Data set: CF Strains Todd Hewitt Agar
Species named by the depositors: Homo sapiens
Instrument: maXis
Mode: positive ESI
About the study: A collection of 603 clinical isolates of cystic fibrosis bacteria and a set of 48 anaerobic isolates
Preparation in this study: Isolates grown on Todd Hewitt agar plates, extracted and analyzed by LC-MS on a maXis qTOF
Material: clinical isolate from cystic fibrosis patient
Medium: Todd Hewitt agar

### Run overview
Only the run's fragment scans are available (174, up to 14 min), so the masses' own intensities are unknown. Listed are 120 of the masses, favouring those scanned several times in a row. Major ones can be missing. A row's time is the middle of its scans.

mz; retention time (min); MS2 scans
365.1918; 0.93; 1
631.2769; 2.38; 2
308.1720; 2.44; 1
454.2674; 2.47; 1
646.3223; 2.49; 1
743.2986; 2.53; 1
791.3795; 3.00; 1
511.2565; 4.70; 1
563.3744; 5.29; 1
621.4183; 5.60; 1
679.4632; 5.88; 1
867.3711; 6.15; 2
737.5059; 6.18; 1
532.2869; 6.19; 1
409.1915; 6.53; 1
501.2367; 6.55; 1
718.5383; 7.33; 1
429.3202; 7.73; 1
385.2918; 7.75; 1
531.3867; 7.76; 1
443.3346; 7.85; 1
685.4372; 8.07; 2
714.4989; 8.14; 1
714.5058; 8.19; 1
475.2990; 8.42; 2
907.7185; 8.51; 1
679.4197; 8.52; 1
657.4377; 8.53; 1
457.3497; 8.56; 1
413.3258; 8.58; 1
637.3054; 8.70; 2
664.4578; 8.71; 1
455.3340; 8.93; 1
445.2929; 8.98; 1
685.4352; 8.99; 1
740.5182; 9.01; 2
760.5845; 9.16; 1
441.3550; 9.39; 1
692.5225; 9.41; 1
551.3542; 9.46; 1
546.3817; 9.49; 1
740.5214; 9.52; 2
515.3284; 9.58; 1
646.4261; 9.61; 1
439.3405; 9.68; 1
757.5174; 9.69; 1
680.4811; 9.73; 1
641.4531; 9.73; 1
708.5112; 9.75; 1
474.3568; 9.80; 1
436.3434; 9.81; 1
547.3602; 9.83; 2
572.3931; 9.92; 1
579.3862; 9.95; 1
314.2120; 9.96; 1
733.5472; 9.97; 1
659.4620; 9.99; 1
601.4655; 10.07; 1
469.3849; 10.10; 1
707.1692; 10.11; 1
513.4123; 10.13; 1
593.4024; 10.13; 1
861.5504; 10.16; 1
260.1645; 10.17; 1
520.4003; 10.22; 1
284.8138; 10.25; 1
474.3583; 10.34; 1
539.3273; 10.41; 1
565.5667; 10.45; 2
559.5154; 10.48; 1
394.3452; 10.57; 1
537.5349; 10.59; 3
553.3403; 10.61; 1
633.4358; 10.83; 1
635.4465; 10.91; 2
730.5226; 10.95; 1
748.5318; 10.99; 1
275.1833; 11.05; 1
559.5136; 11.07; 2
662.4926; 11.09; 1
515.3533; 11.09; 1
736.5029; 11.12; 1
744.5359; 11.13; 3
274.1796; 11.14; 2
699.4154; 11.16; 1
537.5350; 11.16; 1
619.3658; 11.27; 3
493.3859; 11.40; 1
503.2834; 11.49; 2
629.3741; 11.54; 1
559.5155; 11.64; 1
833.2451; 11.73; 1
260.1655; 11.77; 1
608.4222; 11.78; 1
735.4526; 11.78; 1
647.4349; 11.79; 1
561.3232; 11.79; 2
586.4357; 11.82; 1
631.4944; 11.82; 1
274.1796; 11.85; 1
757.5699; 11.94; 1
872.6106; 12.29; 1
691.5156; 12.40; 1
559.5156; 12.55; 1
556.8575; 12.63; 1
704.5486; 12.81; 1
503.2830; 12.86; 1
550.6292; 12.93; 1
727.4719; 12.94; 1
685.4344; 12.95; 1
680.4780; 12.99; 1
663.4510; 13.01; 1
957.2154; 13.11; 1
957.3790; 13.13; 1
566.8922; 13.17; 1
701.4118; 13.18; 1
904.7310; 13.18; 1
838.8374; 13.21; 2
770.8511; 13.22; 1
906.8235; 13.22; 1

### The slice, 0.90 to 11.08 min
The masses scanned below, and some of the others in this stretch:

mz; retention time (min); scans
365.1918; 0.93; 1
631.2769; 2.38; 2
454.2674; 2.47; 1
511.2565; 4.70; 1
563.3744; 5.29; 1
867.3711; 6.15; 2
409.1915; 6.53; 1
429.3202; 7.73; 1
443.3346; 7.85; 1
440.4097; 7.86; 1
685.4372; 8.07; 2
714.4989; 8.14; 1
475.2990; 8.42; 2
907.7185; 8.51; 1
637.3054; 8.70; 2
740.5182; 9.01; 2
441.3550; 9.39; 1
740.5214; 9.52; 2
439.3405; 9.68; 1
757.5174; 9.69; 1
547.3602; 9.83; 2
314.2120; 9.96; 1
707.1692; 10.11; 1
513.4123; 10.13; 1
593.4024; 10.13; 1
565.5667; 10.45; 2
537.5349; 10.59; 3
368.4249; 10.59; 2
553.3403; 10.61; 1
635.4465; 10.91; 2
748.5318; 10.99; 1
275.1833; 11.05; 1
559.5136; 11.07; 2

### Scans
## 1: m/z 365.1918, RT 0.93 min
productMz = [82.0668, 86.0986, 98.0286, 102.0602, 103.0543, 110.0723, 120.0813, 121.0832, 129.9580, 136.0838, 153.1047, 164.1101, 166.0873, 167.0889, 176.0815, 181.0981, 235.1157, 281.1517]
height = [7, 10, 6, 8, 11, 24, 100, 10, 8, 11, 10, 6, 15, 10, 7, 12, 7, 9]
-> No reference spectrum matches. No confident formula. Small ions: 120.0813 C8H10N+, 103.0543 C8H7+. Possible markers: 120.0813 (phenylalanine immonium).

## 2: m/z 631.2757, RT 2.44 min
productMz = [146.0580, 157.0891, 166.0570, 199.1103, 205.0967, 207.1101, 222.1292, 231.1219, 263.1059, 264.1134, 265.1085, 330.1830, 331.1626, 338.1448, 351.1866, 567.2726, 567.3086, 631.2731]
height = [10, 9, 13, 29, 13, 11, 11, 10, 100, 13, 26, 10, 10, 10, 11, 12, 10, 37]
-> C26H43N6O10S+; most likely C26H42N6O10S as [M+H]+. No structure assigned. A better scan would help confirm this.
Annotated peaks: 631.2731: precursor; 567.3086: C26H43N6O8+; 567.2726: C25H39N6O9+; 222.1292: C13H20NS+; 205.0967: C11H13N2O2+; 199.1103: C14H15O+
Ranked candidates for C26H42N6O10S [M+H]+: CS(=O)CCC(NC(=O)C1CCCN1C(=O)C(CCC(=O)O)NC(=O)C(CCCCN)NC(=O)C1CCC(=O)N1)C(=O)O (in silico): 0.19; not listed: 0.81

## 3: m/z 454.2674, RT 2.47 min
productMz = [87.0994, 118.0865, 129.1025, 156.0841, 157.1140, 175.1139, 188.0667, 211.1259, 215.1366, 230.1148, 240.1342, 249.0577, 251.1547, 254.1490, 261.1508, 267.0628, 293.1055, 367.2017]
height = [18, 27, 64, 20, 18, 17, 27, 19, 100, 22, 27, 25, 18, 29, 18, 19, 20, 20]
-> Tentative composition C21H36N5O6+. This spectrum alone may not be enough to confirm it.
Annotated peaks: 254.1490: C12H20N3O3+; 240.1342: C11H18N3O3+; 188.0667: C6H10N3O4+; 129.1025: C6H13N2O+; 118.0865: C5H12NO2+
Ranked candidates for C21H35N5O6 [M+H]+: CC(N)C(=O)N1CCCC1C(=O)NC(C)C(=O)N1CCCC1C(=O)NC(C(=O)O)C(C)C: 0.39; not listed: 0.61

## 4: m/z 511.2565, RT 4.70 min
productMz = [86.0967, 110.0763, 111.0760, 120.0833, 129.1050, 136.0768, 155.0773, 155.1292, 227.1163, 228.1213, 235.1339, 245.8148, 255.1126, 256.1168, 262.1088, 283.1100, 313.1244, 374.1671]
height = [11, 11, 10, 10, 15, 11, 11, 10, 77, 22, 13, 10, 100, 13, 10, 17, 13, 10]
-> C27H35N4O6+; most likely C27H34N4O6 as [M+H]+. No structure assigned. A better scan would help confirm this.
Annotated peaks: 374.1671: C19H24N3O5+; 255.1126: C15H15N2O2+; 227.1163: C14H15N2O+; 155.1292: C7H15N4+; 86.0967: C5H12N+

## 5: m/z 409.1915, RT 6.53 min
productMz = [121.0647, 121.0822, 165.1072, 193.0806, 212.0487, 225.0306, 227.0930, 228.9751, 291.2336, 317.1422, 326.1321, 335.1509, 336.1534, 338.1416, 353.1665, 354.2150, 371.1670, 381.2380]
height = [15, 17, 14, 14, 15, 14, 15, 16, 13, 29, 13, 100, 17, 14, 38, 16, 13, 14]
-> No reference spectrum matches. No confident formula.

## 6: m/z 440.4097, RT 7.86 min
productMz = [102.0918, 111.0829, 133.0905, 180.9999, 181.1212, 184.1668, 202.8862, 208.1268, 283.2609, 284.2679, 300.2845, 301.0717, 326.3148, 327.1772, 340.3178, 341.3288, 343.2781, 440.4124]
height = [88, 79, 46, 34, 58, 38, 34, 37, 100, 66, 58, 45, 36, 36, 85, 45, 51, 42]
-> Tentative composition C27H54NO3+.

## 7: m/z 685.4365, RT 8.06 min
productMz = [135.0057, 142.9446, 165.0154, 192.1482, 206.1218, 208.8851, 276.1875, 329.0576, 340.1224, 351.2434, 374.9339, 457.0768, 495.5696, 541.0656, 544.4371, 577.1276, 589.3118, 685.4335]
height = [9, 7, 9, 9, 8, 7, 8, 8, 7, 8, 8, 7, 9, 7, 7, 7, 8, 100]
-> Ion formula C42H63NaO4P+; adduct and structure open. This ion alone may not settle the call.

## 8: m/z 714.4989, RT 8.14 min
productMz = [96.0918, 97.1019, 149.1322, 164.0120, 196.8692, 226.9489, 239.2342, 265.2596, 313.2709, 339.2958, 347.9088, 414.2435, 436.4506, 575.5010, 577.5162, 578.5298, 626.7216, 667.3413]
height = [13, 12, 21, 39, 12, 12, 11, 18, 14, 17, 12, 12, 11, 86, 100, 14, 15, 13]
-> Tentative composition C37H74NNaO8P+. This ion alone may not settle the call.
Annotated peaks: 578.5298: C33H73NO4P+; 577.5162: C35H70NaO4+; 575.5010: C35H68NaO4+; 436.4506: C29H58NO+; 313.2709: C19H37O3+; 239.2342: C16H31O+; 149.1322: C11H17+; 97.1019: C7H13+

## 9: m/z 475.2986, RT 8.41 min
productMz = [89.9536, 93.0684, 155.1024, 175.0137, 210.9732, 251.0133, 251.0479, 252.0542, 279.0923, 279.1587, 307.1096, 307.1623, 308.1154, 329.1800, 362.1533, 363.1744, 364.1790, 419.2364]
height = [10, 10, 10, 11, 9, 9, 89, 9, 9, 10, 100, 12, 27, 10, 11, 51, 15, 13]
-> Tentatively bis(2,4-ditert-butylphenyl) hydrogen phosphate, CC(C)(C)c1ccc(OP(=O)(O)Oc2ccc(C(C)(C)C)cc2C(C)(C)C)c(C(C)(C)C)c1 (C28H43O4P, [M+H]+).

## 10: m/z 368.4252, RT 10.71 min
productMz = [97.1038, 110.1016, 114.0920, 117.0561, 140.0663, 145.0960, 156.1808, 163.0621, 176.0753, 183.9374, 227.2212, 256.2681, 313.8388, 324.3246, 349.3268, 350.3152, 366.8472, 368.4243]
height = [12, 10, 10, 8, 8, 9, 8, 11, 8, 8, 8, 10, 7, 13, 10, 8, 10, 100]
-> Tentative composition C25H54N+.

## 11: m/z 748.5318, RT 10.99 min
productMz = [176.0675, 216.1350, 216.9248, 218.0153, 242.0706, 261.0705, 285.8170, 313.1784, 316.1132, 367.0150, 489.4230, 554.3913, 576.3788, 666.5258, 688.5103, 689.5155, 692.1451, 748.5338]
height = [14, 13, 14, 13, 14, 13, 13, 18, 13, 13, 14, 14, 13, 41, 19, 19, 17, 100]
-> Tentative composition C41H75NNaO9+. This ion alone may not settle the call.
Annotated peaks: 748.5338: precursor; 688.5103: C39H71NNaO7+; 489.4230: C30H58NaO3+; 216.1350: C12H19NNaO+; 176.0675: C8H11NNaO2+

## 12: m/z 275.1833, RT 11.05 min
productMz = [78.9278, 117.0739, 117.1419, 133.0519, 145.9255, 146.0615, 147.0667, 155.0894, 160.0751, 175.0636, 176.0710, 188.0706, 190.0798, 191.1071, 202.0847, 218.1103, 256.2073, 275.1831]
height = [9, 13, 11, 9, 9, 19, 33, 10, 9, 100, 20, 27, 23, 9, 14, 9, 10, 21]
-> C17H24NO2+; most likely C17H23NO2 as [M+H]+. No structure assigned. What was isolated is the M+1 isotope of that ion.

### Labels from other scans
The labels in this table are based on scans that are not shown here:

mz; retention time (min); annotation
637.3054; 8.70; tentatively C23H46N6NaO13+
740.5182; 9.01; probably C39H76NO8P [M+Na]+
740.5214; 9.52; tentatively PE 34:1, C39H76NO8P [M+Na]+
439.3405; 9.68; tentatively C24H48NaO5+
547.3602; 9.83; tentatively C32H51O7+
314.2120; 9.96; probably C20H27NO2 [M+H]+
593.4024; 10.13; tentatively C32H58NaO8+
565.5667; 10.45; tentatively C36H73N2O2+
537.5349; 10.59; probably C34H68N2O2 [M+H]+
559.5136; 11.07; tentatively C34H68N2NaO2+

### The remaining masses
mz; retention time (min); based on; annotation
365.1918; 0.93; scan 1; unassigned
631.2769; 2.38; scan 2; probably C26H42N6O10S [M+H]+
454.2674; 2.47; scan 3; tentatively C21H36N5O6+
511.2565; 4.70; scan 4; probably C27H34N4O6 [M+H]+
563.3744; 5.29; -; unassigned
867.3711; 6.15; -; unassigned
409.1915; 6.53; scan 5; unassigned
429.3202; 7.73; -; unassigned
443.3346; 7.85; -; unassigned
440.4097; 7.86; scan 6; tentatively C27H54NO3+
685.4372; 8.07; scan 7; probably C42H63NaO4P+
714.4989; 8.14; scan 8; tentatively C37H74NNaO8P+
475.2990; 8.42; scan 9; tentatively bis(2,4-ditert-butylphenyl) hydrogen phosphate, C28H43O4P [M+H]+, usually a lab contaminant
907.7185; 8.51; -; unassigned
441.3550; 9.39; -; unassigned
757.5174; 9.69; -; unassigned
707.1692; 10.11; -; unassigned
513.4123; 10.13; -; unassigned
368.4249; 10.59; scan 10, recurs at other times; tentatively C25H54N+ (perhaps background, or a peak's tail)
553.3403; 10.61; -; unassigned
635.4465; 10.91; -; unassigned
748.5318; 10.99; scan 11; tentatively C41H75NNaO9+
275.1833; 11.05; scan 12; perhaps an isotope peak of C17H24NO2+